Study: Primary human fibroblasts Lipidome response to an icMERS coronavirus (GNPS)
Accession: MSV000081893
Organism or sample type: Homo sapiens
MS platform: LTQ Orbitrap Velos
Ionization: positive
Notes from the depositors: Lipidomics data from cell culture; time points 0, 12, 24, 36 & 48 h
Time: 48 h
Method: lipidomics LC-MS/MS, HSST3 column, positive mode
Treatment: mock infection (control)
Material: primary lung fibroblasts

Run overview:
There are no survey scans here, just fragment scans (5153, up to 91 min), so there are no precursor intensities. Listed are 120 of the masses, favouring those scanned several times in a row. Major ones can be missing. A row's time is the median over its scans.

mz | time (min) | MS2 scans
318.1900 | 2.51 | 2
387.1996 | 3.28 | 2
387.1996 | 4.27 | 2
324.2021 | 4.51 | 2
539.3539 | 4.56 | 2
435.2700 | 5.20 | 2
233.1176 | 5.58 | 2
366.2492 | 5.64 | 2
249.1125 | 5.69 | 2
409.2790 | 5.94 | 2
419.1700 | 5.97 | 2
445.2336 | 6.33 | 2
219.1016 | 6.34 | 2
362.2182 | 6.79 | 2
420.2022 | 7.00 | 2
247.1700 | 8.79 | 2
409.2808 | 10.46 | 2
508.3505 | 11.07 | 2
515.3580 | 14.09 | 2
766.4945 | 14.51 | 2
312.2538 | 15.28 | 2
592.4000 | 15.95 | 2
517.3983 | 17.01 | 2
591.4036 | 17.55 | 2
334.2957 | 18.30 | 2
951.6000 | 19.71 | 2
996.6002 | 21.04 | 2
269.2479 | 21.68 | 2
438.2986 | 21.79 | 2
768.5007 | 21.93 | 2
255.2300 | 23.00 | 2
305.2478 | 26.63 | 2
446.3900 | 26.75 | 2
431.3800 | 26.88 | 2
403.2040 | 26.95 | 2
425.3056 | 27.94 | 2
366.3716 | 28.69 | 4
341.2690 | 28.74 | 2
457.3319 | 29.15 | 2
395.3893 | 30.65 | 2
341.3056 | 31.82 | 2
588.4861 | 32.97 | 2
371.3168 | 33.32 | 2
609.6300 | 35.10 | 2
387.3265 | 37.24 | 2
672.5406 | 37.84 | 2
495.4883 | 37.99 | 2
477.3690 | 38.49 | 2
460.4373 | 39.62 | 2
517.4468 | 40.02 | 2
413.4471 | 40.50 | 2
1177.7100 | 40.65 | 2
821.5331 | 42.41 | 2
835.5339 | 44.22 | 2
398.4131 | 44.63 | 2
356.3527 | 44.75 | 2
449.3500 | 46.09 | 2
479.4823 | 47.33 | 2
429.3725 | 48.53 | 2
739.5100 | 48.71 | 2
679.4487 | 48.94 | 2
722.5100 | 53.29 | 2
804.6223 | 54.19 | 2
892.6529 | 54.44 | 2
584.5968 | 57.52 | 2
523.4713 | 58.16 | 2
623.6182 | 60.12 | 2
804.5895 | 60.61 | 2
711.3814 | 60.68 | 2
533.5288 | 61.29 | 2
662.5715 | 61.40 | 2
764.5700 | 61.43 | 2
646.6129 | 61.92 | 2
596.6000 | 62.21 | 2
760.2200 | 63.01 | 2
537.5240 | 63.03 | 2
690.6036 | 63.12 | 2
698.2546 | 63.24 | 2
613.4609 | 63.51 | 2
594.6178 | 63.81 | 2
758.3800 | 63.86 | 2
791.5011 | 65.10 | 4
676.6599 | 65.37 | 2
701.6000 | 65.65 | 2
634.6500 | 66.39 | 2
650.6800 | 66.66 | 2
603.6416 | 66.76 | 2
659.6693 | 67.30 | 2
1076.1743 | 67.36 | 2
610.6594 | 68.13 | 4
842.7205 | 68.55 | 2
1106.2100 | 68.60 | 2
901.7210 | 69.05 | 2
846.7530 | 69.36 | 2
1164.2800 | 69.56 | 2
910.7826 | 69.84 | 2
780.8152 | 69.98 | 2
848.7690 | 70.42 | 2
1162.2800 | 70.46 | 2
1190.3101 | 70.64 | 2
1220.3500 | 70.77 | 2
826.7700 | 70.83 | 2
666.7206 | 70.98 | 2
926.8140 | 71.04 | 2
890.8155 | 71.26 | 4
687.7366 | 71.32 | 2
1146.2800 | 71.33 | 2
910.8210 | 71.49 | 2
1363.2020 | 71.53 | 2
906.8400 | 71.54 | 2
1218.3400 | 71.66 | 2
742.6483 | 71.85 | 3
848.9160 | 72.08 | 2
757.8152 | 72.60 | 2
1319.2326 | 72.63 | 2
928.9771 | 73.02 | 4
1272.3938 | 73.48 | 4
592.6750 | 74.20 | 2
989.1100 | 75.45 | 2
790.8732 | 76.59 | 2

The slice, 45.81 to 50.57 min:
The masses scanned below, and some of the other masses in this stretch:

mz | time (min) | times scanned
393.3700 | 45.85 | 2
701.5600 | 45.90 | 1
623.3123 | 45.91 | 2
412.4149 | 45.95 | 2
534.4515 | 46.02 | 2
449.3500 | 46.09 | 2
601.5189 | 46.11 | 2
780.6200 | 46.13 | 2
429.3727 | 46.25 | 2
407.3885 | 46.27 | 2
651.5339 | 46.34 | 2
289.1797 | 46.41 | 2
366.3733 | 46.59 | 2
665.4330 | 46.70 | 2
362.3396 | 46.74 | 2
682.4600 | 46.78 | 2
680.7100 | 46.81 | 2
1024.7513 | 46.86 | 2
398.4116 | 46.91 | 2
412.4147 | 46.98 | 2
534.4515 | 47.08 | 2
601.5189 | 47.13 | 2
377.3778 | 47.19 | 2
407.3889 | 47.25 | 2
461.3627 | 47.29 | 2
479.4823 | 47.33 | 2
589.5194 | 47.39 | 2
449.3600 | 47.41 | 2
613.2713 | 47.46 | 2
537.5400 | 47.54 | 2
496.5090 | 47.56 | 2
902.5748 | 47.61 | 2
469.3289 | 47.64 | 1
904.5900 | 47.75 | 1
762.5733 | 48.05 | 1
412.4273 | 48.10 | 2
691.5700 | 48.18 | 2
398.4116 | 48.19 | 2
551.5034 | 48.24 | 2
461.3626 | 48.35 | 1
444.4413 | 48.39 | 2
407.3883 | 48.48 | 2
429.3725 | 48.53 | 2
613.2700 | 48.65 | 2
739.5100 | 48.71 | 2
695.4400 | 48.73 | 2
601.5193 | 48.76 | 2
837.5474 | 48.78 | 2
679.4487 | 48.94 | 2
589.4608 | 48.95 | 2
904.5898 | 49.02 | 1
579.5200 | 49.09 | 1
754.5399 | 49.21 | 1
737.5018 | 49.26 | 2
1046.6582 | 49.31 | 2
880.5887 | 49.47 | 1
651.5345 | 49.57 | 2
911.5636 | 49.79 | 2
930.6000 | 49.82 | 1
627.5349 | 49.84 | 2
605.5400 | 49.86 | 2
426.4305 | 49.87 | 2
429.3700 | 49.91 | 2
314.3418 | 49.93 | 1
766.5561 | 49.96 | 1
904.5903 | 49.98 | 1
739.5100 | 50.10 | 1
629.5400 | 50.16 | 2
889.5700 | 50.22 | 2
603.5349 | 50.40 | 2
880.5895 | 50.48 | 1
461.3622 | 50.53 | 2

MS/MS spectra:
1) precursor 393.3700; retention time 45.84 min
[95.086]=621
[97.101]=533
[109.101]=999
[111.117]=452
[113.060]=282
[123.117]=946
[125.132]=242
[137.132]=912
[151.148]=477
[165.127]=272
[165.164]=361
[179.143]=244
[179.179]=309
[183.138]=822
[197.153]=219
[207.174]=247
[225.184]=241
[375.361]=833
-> Ion formula probably C26H49O2+. Estimated probability 0.82.
Fragment ions: 375.361: C26H47O+ (H2O lost); 225.184: C14H25O2+; 207.174: C14H23O+; 197.153: C12H21O2+; 183.138: C11H19O2+; 179.179: C13H23+; 179.143: C12H19O+; 165.164: C12H21+; 165.127: C11H17O+; 151.148: C11H19+; 137.132: C10H17+; 125.132: C9H17+; 123.117: C9H15+; 113.060: C6H9O2+; 111.117: C8H15+; 109.101: C8H13+; 97.101: C7H13+; 95.086: C7H11+

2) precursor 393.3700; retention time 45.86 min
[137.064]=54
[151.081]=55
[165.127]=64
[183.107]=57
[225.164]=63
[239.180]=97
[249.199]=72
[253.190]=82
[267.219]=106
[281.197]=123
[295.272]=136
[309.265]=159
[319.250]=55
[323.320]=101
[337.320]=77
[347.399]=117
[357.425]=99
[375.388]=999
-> Ion formula probably C26H49O2+. A better scan would help confirm this. Some main peaks are unassigned, so the spectrum may be mixed.

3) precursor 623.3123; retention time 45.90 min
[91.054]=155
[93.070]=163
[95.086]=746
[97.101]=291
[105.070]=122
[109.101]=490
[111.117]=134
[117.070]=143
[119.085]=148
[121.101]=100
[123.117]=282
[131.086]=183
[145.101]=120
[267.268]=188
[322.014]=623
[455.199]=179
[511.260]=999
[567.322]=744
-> Small ions: 145.101 C11H13+, 131.086 C10H11+, 123.117 C9H15+, 121.101 C9H13+, 119.085 C9H11+, 117.070 C9H9+, 111.117 C8H15+, 109.101 C8H13+, 105.070 C8H9+, 97.101 C7H13+, 95.086 C7H11+, 93.070 C7H9+, 91.054 C7H7+. Often a marker: 91.054 (benzyl or tropylium); isomers are possible.

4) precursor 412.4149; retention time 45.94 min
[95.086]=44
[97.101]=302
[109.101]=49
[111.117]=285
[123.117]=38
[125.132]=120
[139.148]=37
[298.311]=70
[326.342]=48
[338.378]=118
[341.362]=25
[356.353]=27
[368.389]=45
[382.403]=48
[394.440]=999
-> Ion formula probably C26H54NO2+. This ion alone may not settle the call.

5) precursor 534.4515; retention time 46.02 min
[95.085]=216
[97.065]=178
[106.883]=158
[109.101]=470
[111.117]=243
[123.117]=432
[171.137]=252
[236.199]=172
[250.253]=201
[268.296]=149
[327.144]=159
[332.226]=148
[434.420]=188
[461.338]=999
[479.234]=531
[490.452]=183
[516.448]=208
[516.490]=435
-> Small ions: 123.117 C9H15+, 111.117 C8H15+, 109.101 C8H13+, 95.085 C7H11+.

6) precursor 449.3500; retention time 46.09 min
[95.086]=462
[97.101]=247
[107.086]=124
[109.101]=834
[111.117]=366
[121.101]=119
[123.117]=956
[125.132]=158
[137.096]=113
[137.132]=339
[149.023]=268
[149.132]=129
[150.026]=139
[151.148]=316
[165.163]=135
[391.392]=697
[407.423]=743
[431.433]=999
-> Small ions: 151.148 C11H19+, 149.132 C11H17+, 137.132 C10H17+, 125.132 C9H17+, 123.117 C9H15+, 121.101 C9H13+, 111.117 C8H15+, 109.101 C8H13+, 107.086 C8H11+, 97.101 C7H13+, 95.086 C7H11+.

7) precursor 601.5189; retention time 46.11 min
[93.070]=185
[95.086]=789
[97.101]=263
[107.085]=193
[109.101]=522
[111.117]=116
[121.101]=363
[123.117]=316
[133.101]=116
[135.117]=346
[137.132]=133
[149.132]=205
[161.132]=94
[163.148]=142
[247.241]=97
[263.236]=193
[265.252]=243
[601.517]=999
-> Likely formula C39H70O5 ([M+H-H2O]+, ion C39H69O4+). Estimated probability 0.84.
Fragment ions: 601.517: precursor; 265.252: C18H33O+; 263.236: C18H31O+; 247.241: C18H31+; 163.148: C12H19+; 161.132: C12H17+; 149.132: C11H17+; 137.132: C10H17+; 135.117: C10H15+; 133.101: C10H13+; 123.117: C9H15+; 121.101: C9H13+; 111.117: C8H15+; 109.101: C8H13+; 107.085: C8H11+; 97.101: C7H13+; 95.086: C7H11+; 93.070: C7H9+

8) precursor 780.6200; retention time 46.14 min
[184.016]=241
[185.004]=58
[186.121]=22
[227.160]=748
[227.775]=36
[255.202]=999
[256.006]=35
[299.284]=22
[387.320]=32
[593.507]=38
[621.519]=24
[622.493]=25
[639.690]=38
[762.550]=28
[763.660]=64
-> Ion formula C42H86NO11+; adduct and structure open. A better scan would help confirm this. Some main peaks are unassigned, so the spectrum may be mixed.

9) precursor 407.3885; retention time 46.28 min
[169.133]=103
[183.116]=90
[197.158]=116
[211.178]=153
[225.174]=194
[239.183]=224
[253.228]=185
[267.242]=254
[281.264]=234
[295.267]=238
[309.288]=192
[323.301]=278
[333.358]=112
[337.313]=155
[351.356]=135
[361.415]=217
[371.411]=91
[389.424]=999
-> Ion formula C27H51O2+; adduct and structure open. A better scan would help confirm this. Some main peaks are unassigned, so the spectrum may be mixed.

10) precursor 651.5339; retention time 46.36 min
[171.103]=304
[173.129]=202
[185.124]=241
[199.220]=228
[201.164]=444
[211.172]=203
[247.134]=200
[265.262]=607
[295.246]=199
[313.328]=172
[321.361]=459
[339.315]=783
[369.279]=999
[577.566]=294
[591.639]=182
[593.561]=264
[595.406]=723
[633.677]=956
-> Ion formula probably C43H71O4+. A better scan would help confirm this.

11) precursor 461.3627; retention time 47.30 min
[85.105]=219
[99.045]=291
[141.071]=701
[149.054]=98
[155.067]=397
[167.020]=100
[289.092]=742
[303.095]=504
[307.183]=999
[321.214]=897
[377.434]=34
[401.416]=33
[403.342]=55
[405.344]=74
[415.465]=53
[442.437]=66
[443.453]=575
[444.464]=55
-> Ion formula C29H49O4+; adduct and structure open. A better scan would help confirm this. Some main peaks are unassigned, so the spectrum may be mixed.

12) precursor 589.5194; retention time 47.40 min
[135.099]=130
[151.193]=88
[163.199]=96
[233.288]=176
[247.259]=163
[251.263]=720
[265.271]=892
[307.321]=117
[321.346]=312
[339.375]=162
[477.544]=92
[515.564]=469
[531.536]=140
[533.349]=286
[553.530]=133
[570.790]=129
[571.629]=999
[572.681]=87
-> Ion formula C38H69O4+; adduct and structure open. A better scan would help confirm this.

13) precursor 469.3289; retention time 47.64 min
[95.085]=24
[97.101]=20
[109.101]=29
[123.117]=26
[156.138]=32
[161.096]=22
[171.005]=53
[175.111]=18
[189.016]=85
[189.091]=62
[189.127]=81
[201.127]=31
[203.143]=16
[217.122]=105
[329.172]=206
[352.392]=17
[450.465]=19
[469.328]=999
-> Ion formula probably C28H46NaO4+. Estimated probability 0.68. Likely class: Benzene and substituted derivatives.
Chance of each structure for C28H46O4 [M+Na]+: 10% Didecyl phthalate, CCCCCCCCCCOC(=O)c1ccccc1C(=O)OCCCCCCCCCC; 5% bis(2-propylheptyl) benzene-1,2-dicarboxylate, CCCCCC(CCC)COC(=O)c1ccccc1C(=O)OCC(CCC)CCCCC; 85% something else
Fragment ions: 469.328: precursor; 329.172: C18H26NaO4+; 217.122: C14H17O2+; 203.143: C14H19O+; 201.127: C14H17O+; 189.127: C13H17O+; 189.091: C12H13O2+; 189.016: C8H6NaO4+; 175.111: C12H15O+; 161.096: C11H13O+; 123.117: C9H15+; 109.101: C8H13+; 97.101: C7H13+; 95.085: C7H11+

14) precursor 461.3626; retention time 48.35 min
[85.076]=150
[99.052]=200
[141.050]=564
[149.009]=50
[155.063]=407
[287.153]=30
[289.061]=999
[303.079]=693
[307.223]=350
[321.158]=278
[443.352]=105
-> Neutral losses: H2O to 443.352. Small ions: 85.076 C4H9N2+.

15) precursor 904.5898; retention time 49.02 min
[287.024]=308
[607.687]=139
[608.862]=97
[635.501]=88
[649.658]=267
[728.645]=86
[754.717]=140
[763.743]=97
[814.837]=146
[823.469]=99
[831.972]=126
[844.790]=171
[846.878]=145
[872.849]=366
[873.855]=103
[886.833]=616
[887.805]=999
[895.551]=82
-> Ion formula probably C47H87NO13P+. Some main peaks are unassigned, so the spectrum may be mixed.

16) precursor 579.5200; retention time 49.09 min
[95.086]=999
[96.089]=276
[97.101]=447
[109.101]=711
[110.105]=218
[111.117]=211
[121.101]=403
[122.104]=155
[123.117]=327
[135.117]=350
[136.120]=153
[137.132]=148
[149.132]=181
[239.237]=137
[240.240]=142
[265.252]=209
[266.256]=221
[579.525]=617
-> Small ions: 149.132 C11H17+, 137.132 C10H17+, 135.117 C10H15+, 123.117 C9H15+, 121.101 C9H13+, 111.117 C8H15+, 109.101 C8H13+, 97.101 C7H13+, 95.086 C7H11+.

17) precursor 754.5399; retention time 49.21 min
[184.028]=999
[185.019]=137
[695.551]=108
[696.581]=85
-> Ion formula probably C42H77NO8P+. Estimated probability 0.63.
Fragment ions: 184.028: C8H9O3P+•

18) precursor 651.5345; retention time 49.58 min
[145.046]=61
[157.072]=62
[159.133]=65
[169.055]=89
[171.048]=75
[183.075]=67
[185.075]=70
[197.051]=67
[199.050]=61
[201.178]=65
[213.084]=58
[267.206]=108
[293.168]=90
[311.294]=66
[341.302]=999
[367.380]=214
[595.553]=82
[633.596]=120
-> Likely formula C43H72O5 ([M+H-H2O]+, ion C43H71O4+). A better scan would help confirm this. Estimated probability 0.88.
Fragment ions: 341.302: C21H41O3+; 311.294: C20H39O2+

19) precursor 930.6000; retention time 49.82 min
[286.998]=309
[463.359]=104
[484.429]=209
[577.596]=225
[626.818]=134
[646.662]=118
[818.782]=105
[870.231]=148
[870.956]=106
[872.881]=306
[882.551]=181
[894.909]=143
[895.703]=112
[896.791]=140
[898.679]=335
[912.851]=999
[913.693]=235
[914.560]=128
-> Ion formula probably C49H87NO13P+. What was isolated is the M+2 isotope of that ion.

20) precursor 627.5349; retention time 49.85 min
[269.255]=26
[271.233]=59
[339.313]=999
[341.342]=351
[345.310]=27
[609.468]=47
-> Ion formula C41H71O4+; adduct and structure open. A better scan would help confirm this. Some main peaks are unassigned, so the spectrum may be mixed.

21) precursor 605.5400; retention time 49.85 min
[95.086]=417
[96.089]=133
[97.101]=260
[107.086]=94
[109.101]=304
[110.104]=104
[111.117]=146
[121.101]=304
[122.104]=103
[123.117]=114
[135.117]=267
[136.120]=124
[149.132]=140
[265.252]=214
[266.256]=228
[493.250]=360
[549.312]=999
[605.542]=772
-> Small ions: 149.132 C11H17+, 135.117 C10H15+, 123.117 C9H15+, 121.101 C9H13+, 111.117 C8H15+, 109.101 C8H13+, 107.086 C8H11+, 97.101 C7H13+, 95.086 C7H11+.

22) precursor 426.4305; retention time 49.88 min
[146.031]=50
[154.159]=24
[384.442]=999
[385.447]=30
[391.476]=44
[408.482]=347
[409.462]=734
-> Ion formula C27H56NO2+; adduct and structure open. A better scan would help confirm this. Some main peaks are unassigned, so the spectrum may be mixed.

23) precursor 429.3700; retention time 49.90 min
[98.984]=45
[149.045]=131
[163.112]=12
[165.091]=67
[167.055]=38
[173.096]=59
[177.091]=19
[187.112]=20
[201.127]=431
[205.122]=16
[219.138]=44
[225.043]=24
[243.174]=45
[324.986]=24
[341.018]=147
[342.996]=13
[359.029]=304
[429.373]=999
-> Reads as siloxane background ion. Estimated probability 0.95.

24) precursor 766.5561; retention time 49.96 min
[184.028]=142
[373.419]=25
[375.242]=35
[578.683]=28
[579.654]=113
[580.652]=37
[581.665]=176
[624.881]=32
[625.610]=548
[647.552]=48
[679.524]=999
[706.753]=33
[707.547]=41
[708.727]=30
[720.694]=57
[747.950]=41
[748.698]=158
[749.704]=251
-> Ion formula probably C40H81NO10P+.

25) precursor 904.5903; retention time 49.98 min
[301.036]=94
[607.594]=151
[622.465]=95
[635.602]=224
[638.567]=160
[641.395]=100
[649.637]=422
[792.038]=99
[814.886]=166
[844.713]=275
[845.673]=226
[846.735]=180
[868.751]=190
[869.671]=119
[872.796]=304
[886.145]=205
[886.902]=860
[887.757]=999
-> Ion formula probably C47H87NO13P+. Some main peaks are unassigned, so the spectrum may be mixed.

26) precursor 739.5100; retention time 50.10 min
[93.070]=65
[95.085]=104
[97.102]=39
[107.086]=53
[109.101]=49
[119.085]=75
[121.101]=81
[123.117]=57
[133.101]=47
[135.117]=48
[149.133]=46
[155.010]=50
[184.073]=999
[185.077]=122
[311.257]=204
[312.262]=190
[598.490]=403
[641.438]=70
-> Neutral losses: C2H8NO4P to 598.490. Small ions: 123.117 C9H15+, 121.101 C9H13+, 119.085 C9H11+, 107.086 C8H11+, 95.085 C7H11+, 93.070 C7H9+.

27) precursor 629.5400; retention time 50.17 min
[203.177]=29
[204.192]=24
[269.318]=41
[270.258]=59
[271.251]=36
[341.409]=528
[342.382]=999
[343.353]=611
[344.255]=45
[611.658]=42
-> Ion formula probably C41H71O4+. What was isolated is the M+2 isotope of that ion.

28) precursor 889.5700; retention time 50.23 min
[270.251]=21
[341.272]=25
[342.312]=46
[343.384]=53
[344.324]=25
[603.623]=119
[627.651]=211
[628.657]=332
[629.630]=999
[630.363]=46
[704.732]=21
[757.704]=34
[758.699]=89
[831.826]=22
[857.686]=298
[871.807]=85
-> Ion formula probably C47H84O13P+. What was isolated is the M+2 isotope of that ion.

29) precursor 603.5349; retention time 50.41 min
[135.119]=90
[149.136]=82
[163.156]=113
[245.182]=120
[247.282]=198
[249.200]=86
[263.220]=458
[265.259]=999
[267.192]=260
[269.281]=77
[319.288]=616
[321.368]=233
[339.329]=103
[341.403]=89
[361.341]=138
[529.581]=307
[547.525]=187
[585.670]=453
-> Ion formula probably C39H71O4+.

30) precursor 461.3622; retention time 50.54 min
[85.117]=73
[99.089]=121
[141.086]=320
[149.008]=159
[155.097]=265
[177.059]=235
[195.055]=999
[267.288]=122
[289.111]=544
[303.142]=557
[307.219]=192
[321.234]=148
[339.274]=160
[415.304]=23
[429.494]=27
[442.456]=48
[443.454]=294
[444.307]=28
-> Ion formula C29H49O4+; adduct and structure open. A better scan would help confirm this. Some main peaks are unassigned, so the spectrum may be mixed.

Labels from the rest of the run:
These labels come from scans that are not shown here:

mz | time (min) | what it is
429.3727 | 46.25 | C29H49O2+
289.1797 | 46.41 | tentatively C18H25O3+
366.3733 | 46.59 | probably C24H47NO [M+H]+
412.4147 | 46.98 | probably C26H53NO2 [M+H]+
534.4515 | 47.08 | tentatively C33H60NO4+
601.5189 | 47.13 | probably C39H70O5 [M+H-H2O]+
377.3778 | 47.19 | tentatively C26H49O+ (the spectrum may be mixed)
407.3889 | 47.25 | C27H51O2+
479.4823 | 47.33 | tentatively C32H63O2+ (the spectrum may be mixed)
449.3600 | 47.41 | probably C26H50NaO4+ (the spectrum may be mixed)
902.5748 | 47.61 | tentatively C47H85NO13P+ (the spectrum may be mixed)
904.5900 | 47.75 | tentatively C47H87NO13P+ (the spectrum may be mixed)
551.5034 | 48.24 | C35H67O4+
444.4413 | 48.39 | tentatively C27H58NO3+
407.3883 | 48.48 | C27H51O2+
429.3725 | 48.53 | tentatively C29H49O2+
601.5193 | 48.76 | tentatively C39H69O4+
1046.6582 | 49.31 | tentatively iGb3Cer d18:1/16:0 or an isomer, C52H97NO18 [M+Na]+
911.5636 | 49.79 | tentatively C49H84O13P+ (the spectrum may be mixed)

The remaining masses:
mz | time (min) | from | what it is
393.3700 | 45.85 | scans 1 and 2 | tentatively C26H49O2+
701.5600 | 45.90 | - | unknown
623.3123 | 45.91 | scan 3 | unknown
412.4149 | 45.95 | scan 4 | tentatively C26H54NO2+
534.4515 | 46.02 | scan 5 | unknown
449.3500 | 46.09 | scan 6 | unknown
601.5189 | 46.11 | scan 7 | probably C39H70O5 [M+H-H2O]+
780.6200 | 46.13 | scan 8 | probably C42H86NO11+ (the spectrum may be mixed)
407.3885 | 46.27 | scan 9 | probably C27H51O2+ (the spectrum may be mixed)
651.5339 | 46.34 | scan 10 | tentatively C43H71O4+
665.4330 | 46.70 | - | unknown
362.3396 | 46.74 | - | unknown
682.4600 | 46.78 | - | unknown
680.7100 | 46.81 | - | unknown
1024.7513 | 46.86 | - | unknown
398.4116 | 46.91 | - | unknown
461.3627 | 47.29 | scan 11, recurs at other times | probably C29H49O4+ (the spectrum may be mixed) (perhaps background, or a peak's tail)
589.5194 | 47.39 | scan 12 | probably C38H69O4+
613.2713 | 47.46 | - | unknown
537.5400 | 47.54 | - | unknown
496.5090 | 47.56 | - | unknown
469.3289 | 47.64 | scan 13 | tentatively C28H46NaO4+
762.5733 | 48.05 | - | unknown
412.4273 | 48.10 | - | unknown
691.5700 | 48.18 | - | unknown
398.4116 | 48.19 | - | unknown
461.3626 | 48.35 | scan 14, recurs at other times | unknown (perhaps background, or a peak's tail)
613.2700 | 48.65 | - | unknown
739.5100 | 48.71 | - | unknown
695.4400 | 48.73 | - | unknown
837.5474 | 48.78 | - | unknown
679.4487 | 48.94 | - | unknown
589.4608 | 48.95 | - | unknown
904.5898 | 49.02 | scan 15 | tentatively C47H87NO13P+ (the spectrum may be mixed)
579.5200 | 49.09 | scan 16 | unknown
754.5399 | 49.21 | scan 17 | tentatively C42H77NO8P+
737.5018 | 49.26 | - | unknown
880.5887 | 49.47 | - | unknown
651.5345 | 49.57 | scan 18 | probably C43H72O5 [M+H-H2O]+
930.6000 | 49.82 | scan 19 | perhaps an isotope peak of C49H87NO13P+
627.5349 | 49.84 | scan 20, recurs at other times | probably C41H71O4+ (the spectrum may be mixed) (perhaps background, or a peak's tail)
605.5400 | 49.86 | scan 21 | unknown
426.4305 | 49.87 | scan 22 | probably C27H56NO2+ (the spectrum may be mixed)
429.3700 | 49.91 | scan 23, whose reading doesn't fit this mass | unknown
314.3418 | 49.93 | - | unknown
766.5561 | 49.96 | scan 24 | tentatively C40H81NO10P+
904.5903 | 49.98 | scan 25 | tentatively C47H87NO13P+ (the spectrum may be mixed)
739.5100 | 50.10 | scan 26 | unknown
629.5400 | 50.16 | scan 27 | perhaps an isotope peak of C41H71O4+
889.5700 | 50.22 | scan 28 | perhaps an isotope peak of C47H84O13P+
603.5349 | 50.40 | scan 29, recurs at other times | tentatively C39H71O4+ (perhaps background, or a peak's tail)
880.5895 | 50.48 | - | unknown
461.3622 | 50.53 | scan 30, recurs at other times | probably C29H49O4+ (the spectrum may be mixed) (perhaps background, or a peak's tail)